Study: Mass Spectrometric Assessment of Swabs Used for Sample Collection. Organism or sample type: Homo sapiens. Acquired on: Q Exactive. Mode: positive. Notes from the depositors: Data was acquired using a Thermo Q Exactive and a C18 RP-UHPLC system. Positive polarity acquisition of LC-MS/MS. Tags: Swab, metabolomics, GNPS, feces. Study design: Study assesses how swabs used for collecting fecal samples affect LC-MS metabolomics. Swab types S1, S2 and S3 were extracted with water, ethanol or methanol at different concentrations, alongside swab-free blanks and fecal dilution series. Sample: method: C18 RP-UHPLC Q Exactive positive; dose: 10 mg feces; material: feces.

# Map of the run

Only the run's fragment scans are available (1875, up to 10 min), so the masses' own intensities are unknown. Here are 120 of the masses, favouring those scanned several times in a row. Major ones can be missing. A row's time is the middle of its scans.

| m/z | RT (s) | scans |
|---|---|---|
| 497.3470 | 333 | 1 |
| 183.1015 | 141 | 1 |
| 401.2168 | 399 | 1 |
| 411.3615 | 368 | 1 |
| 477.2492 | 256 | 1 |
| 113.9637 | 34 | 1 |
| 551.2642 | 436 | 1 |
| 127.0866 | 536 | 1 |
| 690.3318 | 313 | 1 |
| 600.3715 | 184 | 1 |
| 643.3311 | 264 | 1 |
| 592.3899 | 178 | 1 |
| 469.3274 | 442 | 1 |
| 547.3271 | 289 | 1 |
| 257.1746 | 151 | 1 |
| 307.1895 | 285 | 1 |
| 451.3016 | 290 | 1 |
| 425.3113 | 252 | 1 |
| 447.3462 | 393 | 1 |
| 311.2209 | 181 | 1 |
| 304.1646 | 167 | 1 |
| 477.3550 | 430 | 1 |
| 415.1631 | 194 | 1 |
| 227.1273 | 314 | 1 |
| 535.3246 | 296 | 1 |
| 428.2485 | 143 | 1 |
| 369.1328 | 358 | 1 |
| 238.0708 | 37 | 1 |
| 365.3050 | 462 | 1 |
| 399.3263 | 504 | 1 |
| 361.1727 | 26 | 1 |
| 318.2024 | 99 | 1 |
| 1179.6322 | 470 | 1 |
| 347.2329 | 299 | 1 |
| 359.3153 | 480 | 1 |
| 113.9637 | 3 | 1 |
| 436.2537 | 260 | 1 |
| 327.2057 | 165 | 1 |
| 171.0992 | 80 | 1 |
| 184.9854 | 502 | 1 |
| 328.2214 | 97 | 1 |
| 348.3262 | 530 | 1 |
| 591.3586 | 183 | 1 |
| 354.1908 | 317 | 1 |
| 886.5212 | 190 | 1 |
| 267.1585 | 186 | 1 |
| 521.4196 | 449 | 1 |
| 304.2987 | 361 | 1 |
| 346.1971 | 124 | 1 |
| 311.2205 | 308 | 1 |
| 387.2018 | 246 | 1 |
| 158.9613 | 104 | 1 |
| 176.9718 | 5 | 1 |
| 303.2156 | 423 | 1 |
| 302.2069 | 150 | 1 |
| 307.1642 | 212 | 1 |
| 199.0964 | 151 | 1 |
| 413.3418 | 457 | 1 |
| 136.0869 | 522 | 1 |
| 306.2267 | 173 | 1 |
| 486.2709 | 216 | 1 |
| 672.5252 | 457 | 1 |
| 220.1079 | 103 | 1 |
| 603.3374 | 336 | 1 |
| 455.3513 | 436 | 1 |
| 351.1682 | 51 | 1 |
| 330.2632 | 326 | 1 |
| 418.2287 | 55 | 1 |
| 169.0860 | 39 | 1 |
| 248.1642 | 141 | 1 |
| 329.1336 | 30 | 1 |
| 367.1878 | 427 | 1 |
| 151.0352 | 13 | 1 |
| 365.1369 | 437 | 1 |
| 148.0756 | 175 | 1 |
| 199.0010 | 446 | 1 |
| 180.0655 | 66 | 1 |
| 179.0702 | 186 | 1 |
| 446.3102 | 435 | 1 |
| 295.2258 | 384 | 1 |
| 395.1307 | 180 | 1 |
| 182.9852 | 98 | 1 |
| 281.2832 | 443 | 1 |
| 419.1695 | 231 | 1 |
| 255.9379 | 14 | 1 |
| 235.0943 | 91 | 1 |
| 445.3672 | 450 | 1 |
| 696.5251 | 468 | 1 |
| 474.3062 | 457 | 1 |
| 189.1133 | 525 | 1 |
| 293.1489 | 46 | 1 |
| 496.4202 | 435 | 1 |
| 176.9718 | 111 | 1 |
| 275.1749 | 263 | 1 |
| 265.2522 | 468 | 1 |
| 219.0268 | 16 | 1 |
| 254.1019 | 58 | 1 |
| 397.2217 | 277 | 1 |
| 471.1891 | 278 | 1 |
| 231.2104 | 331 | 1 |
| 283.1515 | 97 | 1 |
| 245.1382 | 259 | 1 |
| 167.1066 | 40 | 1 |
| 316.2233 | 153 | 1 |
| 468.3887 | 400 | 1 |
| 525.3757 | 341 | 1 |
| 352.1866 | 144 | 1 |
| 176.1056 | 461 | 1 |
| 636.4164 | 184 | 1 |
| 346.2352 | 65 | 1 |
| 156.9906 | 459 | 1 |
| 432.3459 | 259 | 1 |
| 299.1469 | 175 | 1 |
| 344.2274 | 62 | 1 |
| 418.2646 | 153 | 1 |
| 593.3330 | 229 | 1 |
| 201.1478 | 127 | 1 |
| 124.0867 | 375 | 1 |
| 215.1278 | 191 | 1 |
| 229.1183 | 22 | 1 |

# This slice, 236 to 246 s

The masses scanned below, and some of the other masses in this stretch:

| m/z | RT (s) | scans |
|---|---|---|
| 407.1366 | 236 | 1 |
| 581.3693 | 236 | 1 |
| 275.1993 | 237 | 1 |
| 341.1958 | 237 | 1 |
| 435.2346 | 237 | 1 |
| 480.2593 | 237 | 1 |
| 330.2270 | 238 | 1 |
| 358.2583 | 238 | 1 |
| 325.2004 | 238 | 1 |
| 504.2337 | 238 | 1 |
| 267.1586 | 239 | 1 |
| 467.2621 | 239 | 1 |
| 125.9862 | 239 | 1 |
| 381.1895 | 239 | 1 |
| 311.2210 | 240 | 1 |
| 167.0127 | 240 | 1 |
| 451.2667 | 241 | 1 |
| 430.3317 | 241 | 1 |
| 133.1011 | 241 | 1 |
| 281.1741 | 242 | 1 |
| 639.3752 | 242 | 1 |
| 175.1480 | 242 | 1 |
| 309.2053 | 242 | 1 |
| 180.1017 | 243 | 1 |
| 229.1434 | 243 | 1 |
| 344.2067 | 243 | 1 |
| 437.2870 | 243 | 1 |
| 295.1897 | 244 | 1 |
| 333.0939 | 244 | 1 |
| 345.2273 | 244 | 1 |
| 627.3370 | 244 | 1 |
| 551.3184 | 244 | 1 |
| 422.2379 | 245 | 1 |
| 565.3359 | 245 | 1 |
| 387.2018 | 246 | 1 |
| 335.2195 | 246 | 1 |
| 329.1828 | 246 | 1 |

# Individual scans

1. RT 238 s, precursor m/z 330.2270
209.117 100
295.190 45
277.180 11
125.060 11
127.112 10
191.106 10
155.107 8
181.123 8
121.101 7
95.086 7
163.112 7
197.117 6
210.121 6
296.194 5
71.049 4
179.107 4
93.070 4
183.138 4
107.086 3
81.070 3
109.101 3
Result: Likely formula C17H28O5 ([M+NH4]+, ion C17H32NO5+). Much of the strong signal is not assigned to this ion.

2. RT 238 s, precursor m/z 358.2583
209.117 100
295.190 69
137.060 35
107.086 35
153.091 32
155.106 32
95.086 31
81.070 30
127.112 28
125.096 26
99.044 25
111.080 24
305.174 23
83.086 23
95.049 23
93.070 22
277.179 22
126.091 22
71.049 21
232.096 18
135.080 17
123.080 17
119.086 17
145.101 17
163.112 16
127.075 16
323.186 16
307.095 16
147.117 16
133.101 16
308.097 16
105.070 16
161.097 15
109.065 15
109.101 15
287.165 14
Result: Best ion formula, uncertain: C19H36NO5+. The call may need more than this one scan.
Peaks: 71.049 C4H7O+ | 81.070 C6H9+ | 83.086 C6H11+ | 93.070 C7H9+ | 95.049 C6H7O+ | 95.086 C7H11+ | 99.044 C5H7O2+ | 105.070 C8H9+ | 107.086 C8H11+ | 109.065 C7H9O+ | 109.101 C8H13+ | 111.080 C7H11O+ | 119.086 C9H11+ | 123.080 C8H11O+ | 125.096 C8H13O+ | 127.075 C7H11O2+ | 127.112 C8H15O+ | 133.101 C10H13+ | 135.080 C9H11O+ | 137.060 C8H9O2+ | 145.101 C11H13+ | 147.117 C11H15+ | 153.091 C9H13O2+ | 155.106 C9H15O2+ | 161.097 C11H13O+ | 163.112 C11H15O+ | 277.179 C17H25O3+ | 295.190 C17H27O4+

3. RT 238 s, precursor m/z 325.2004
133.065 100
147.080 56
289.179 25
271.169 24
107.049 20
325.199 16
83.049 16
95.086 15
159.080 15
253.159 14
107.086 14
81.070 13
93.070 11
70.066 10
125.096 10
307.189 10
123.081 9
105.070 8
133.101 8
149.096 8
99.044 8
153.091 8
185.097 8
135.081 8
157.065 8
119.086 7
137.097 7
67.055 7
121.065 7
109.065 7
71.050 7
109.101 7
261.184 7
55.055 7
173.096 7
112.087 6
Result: Precursor loses 2 H2O to 289.179, 3 H2O to 271.169. Low-mass fragments fit 149.096 C10H13O+, 137.097 C9H13O+, 135.081 C9H11O+, 133.101 C10H13+, 123.081 C8H11O+, 121.065 C8H9O+, 119.086 C9H11+, 109.101 C8H13+, 109.065 C7H9O+, 107.086 C8H11+, 105.070 C8H9+, 99.044 C5H7O2+, 95.086 C7H11+, 93.070 C7H9+, 83.049 C5H7O+, 81.070 C6H9+, 71.050 C4H7O+, 70.066 C4H8N+, 67.055 C5H7+, 55.055 C4H7+.

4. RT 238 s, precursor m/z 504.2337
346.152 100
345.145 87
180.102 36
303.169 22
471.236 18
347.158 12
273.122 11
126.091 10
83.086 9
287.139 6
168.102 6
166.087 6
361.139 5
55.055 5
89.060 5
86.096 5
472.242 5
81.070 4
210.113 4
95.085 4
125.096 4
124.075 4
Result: Low-mass fragments fit 89.060 C4H9O2+, 86.096 C5H12N+, 83.086 C6H11+, 55.055 C4H7+. Tentative formulas, best first: C25H34N3O8+, score 0.08.

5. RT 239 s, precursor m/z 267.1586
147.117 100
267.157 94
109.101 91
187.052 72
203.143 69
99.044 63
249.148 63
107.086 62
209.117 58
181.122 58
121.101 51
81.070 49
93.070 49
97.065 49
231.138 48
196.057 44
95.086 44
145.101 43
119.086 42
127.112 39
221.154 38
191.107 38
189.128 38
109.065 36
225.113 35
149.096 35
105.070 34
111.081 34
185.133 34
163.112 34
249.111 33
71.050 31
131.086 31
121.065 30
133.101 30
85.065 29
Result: Precursor loses H2O to 249.148, 2 H2O to 231.138, CH2O2 + H2O to 203.143, C6H10O4 to 121.101. Low-mass fragments fit 149.096 C10H13O+, 147.117 C11H15+, 145.101 C11H13+, 133.101 C10H13+, 131.086 C10H11+, 121.101 C9H13+, 121.065 C8H9O+, 119.086 C9H11+, 111.081 C7H11O+, 109.101 C8H13+, 107.086 C8H11+, 105.070 C8H9+, 95.086 C7H11+, 93.070 C7H9+, 81.070 C6H9+, 71.050 C4H7O+.

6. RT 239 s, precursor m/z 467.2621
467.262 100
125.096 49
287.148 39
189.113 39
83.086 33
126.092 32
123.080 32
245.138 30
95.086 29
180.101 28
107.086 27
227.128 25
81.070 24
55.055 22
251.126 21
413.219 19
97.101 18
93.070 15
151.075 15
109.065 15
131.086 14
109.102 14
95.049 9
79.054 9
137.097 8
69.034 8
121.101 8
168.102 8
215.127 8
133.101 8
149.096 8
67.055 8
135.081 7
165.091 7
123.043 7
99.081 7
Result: Likely formula C23H40O8 ([M+Na]+, ion C23H40NaO8+). A better scan would help confirm this.
Peaks: 55.055 C4H7+ | 67.055 C5H7+ | 69.034 C4H5O+ | 79.054 C6H7+ | 81.070 C6H9+ | 83.086 C6H11+ | 93.070 C7H9+ | 95.049 C6H7O+ | 95.086 C7H11+ | 97.101 C7H13+ | 99.081 C6H11O+ | 107.086 C8H11+ | 109.065 C7H9O+ | 109.102 C8H13+ | 121.101 C9H13+ | 123.043 C5H8NaO2+ | 123.080 C8H11O+ | 125.096 C8H13O+ | 131.086 C10H11+ | 133.101 C10H13+ | 135.081 C9H11O+ | 137.097 C9H13O+ | 149.096 C10H13O+ | 151.075 C9H11O2+ | 165.091 C10H13O2+ | 189.113 C9H17O4+ | 215.127 C11H19O4+ | 227.128 C12H19O4+ | 245.138 C12H21O5+ | 251.126 C12H20NaO4+ | 467.262 C23H40NaO8+ (precursor)

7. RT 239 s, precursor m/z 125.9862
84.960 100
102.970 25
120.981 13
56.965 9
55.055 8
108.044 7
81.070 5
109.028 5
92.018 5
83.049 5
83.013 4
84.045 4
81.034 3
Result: Probably not a sample metabolite as such: calcium adduct ion, CaC3H4NO2+.

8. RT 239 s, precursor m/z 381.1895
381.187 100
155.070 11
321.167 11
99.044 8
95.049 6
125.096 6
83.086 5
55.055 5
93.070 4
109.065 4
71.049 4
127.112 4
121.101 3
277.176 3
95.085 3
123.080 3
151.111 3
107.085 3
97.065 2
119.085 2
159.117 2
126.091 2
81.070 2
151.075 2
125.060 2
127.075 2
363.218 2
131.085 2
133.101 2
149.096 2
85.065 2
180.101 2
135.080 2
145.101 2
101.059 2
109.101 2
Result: Low-mass fragments fit 159.117 C12H15+, 145.101 C11H13+, 133.101 C10H13+, 131.085 C10H11+, 125.060 C7H9O2+, 121.101 C9H13+, 119.085 C9H11+, 109.101 C8H13+, 107.085 C8H11+, 95.085 C7H11+, 93.070 C7H9+, 83.086 C6H11+, 81.070 C6H9+, 71.049 C4H7O+, 55.055 C4H7+.

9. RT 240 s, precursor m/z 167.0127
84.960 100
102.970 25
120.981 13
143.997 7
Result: Reads as inorganic or metal-containing ion.

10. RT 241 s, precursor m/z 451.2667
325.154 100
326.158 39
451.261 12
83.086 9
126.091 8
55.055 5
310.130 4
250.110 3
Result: Low-mass fragments fit 83.086 C6H11+, 55.055 C4H7+.

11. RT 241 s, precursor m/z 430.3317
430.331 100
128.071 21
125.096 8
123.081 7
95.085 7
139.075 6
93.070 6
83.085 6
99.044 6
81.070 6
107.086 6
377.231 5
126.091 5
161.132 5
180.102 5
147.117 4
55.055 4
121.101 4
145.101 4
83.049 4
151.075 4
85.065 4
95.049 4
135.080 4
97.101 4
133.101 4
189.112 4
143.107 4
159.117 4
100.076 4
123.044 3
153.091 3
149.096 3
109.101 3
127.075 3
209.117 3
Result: Best ion formula, uncertain: C27H44NO3+.
Peaks: 55.055 C4H7+ | 81.070 C6H9+ | 83.049 C5H7O+ | 83.085 C6H11+ | 85.065 C5H9O+ | 93.070 C7H9+ | 95.049 C6H7O+ | 95.085 C7H11+ | 97.101 C7H13+ | 99.044 C5H7O2+ | 100.076 C5H10NO+ | 107.086 C8H11+ | 109.101 C8H13+ | 121.101 C9H13+ | 123.044 C7H7O2+ | 123.081 C8H11O+ | 125.096 C8H13O+ | 126.091 C7H12NO+ | 127.075 C7H11O2+ | 128.071 C6H10NO2+ | 133.101 C10H13+ | 135.080 C9H11O+ | 139.075 C8H11O2+ | 143.107 C8H15O2+ | 145.101 C11H13+ | 147.117 C11H15+ | 149.096 C10H13O+ | 151.075 C9H11O2+ | 153.091 C9H13O2+ | 159.117 C12H15+ | 161.132 C12H17+ | 180.102 C10H14NO2+ | 209.117 C12H17O3+ | 430.331 C27H44NO3+ (precursor)

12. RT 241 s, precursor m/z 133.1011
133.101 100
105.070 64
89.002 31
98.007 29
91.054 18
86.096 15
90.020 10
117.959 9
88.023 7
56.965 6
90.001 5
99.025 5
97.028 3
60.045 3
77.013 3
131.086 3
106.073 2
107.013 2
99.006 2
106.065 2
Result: Precursor loses C2H4 to 105.070, C3H6 to 91.054. Low-mass fragments fit 105.070 C8H9+, 91.054 C7H7+. Possible markers: 91.054 (benzyl or tropylium).

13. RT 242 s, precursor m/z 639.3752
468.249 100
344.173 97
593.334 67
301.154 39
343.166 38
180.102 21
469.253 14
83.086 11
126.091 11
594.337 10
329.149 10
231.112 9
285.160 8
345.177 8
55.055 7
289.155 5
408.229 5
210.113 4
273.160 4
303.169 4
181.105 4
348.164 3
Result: Best ion formula, uncertain: C35H51N4O7+.
Peaks: 55.055 C4H7+ | 83.086 C6H11+ | 126.091 C7H12NO+ | 180.102 C10H14NO2+ | 210.113 C11H16NO3+ | 231.112 C13H15N2O2+ | 273.160 C16H21N2O2+ | 285.160 C17H21N2O2+ | 289.155 C16H21N2O3+ | 301.154 C17H21N2O3+ | 303.169 C17H23N2O3+ | 329.149 C18H21N2O4+ | 343.166 C19H23N2O4+ | 344.173 C19H24N2O4+• | 408.229 C24H30N3O3+ | 468.249 C26H34N3O5+ | 593.334 C33H45N4O6+

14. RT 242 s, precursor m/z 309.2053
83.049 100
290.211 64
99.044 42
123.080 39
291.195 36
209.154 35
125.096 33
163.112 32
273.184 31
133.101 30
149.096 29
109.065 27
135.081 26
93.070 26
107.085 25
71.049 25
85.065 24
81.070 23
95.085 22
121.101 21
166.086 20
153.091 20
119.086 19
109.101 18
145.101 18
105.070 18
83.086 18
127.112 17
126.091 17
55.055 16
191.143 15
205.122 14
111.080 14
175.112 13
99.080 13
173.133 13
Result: Likely formula C18H28O4 ([M+H]+, ion C18H29O4+).
Peaks: 55.055 C4H7+ | 71.049 C4H7O+ | 81.070 C6H9+ | 83.049 C5H7O+ | 83.086 C6H11+ | 85.065 C5H9O+ | 93.070 C7H9+ | 95.085 C7H11+ | 99.044 C5H7O2+ | 99.080 C6H11O+ | 105.070 C8H9+ | 107.085 C8H11+ | 109.065 C7H9O+ | 109.101 C8H13+ | 111.080 C7H11O+ | 119.086 C9H11+ | 121.101 C9H13+ | 123.080 C8H11O+ | 125.096 C8H13O+ | 127.112 C8H15O+ | 133.101 C10H13+ | 135.081 C9H11O+ | 145.101 C11H13+ | 149.096 C10H13O+ | 153.091 C9H13O2+ | 163.112 C11H15O+ | 173.133 C13H17+ | 175.112 C12H15O+ | 191.143 C13H19O+ | 205.122 C13H17O2+ | 209.154 C13H21O2+ | 273.184 C18H25O2+ | 291.195 C18H27O3+

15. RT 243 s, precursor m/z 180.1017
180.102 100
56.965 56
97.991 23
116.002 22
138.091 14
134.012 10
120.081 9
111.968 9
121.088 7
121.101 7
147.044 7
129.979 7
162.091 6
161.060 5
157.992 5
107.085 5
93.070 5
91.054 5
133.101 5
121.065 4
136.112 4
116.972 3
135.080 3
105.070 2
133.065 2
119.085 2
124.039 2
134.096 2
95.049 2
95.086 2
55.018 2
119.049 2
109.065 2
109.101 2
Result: Composition C10H14NO2+; not identified further.

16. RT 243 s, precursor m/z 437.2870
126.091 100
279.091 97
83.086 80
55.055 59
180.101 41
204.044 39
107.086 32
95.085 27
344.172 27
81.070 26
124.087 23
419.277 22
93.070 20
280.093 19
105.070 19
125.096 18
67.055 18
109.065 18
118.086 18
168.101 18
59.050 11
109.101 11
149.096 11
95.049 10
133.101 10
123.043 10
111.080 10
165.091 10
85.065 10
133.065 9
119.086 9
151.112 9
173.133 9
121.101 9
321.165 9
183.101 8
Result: Precursor loses H2O to 419.277. Low-mass fragments fit 173.133 C13H17+, 149.096 C10H13O+, 133.101 C10H13+, 121.101 C9H13+, 119.086 C9H11+, 118.086 C5H12NO2+, 109.101 C8H13+, 109.065 C7H9O+, 107.086 C8H11+, 105.070 C8H9+, 95.085 C7H11+, 93.070 C7H9+, 85.065 C5H9O+, 83.086 C6H11+, 81.070 C6H9+, 67.055 C5H7+, 59.050 C3H7O+, 55.055 C4H7+.

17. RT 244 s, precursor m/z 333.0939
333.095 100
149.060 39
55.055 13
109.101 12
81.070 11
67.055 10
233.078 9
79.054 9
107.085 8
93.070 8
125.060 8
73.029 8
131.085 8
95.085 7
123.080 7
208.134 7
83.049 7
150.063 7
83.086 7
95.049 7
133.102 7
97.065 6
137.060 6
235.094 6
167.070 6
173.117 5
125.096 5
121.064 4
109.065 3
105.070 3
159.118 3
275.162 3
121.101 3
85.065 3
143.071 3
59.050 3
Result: Best ion formula, uncertain: C15H18NaO7+.
Peaks: 55.055 C4H7+ | 59.050 C3H7O+ | 67.055 C5H7+ | 73.029 C3H5O2+ | 79.054 C6H7+ | 81.070 C6H9+ | 83.049 C5H7O+ | 83.086 C6H11+ | 85.065 C5H9O+ | 93.070 C7H9+ | 95.049 C6H7O+ | 95.085 C7H11+ | 97.065 C6H9O+ | 105.070 C8H9+ | 107.085 C8H11+ | 109.065 C7H9O+ | 109.101 C8H13+ | 121.064 C8H9O+ | 121.101 C9H13+ | 123.080 C8H11O+ | 125.060 C7H9O2+ | 125.096 C8H13O+ | 131.085 C10H11+ | 133.102 C10H13+ | 137.060 C8H9O2+ | 143.071 C7H11O3+ | 149.060 C9H9O2+ | 159.118 C12H15+ | 167.070 C9H11O3+ | 233.078 C11H14NaO4+ | 235.094 C11H16NaO4+ | 333.095 C15H18NaO7+ (precursor)

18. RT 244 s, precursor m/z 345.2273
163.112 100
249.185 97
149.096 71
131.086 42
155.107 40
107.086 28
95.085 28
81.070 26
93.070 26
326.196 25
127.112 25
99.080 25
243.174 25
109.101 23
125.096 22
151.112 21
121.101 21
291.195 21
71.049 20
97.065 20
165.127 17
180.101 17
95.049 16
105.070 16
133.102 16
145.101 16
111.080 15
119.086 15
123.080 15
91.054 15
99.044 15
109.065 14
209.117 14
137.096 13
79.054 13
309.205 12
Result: Best ion formula, uncertain: C18H33O6+.
Peaks: 71.049 C4H7O+ | 79.054 C6H7+ | 81.070 C6H9+ | 91.054 C7H7+ | 93.070 C7H9+ | 95.049 C6H7O+ | 95.085 C7H11+ | 97.065 C6H9O+ | 99.044 C5H7O2+ | 99.080 C6H11O+ | 105.070 C8H9+ | 107.086 C8H11+ | 109.065 C7H9O+ | 109.101 C8H13+ | 111.080 C7H11O+ | 119.086 C9H11+ | 121.101 C9H13+ | 123.080 C8H11O+ | 125.096 C8H13O+ | 127.112 C8H15O+ | 131.086 C10H11+ | 133.102 C10H13+ | 137.096 C9H13O+ | 145.101 C11H13+ | 149.096 C10H13O+ | 151.112 C10H15O+ | 155.107 C9H15O2+ | 163.112 C11H15O+ | 165.127 C11H17O+ | 243.174 C17H23O+ | 249.185 C16H25O2+ | 291.195 C18H27O3+ | 309.205 C18H29O4+

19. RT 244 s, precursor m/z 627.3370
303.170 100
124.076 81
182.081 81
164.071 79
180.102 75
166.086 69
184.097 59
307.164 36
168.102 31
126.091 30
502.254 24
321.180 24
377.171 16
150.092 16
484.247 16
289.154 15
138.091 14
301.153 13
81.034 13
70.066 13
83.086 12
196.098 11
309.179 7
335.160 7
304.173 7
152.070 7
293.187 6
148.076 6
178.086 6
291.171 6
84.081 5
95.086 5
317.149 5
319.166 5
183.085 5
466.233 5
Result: Best ion formula, uncertain: C33H47N4O8+. This ion alone may not settle the call.
Peaks: 70.066 C4H8N+ | 81.034 C5H5O+ | 83.086 C6H11+ | 84.081 C5H10N+ | 95.086 C7H11+ | 124.076 C7H10NO+ | 126.091 C7H12NO+ | 138.091 C8H12NO+ | 148.076 C9H10NO+ | 150.092 C9H12NO+ | 152.070 C8H10NO2+ | 164.071 C9H10NO2+ | 166.086 C9H12NO2+ | 168.102 C9H14NO2+ | 178.086 C10H12NO2+ | 180.102 C10H14NO2+ | 182.081 C9H12NO3+ | 184.097 C9H14NO3+ | 196.098 C10H14NO3+ | 289.154 C16H21N2O3+ | 291.171 C16H23N2O3+ | 293.187 C16H25N2O3+ | 301.153 C17H21N2O3+ | 303.170 C17H23N2O3+ | 307.164 C16H23N2O4+ | 309.179 C16H25N2O4+ | 317.149 C17H21N2O4+ | 319.166 C17H23N2O4+ | 321.180 C17H25N2O4+ | 335.160 C17H23N2O5+ | 377.171 C19H25N2O6+ | 466.233 C26H32N3O5+ | 502.254 C26H36N3O7+

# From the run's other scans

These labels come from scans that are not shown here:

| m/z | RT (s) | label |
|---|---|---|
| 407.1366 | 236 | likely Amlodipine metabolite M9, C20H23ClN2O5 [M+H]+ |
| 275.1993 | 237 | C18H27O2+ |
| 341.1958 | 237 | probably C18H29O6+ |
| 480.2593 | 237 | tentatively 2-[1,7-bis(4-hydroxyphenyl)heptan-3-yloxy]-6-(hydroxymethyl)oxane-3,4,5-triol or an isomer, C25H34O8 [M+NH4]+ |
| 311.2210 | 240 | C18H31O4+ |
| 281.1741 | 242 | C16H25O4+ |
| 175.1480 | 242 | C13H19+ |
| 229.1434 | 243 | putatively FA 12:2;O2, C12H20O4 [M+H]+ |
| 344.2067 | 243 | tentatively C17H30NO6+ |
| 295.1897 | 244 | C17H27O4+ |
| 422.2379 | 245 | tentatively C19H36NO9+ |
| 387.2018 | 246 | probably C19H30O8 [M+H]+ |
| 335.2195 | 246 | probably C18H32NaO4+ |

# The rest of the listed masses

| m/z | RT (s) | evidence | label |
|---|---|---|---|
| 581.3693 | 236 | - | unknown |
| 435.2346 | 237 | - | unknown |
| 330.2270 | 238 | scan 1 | probably C17H28O5 [M+NH4]+ (the spectrum may be mixed) |
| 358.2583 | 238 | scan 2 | tentatively C19H36NO5+ |
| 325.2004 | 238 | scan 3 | unknown |
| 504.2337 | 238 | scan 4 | unknown |
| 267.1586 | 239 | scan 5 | unknown |
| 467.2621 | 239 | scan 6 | probably C23H40O8 [M+Na]+ |
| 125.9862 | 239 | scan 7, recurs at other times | probably a calcium adduct ion (perhaps background, or a peak's tail) |
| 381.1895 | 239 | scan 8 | unknown |
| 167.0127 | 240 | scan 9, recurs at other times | probably an inorganic or metal-containing ion (perhaps background, or a peak's tail) |
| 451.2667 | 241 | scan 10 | unknown |
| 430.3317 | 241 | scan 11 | tentatively C27H44NO3+ |
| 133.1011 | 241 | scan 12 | unknown |
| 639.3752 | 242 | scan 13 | tentatively C35H51N4O7+ |
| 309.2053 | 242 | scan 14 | probably C18H28O4 [M+H]+ |
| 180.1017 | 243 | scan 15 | probably C10H14NO2+ |
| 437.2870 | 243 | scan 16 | unknown |
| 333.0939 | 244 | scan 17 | tentatively C15H18NaO7+ |
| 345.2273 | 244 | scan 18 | tentatively C18H33O6+ |
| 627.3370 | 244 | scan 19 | tentatively C33H47N4O8+ |
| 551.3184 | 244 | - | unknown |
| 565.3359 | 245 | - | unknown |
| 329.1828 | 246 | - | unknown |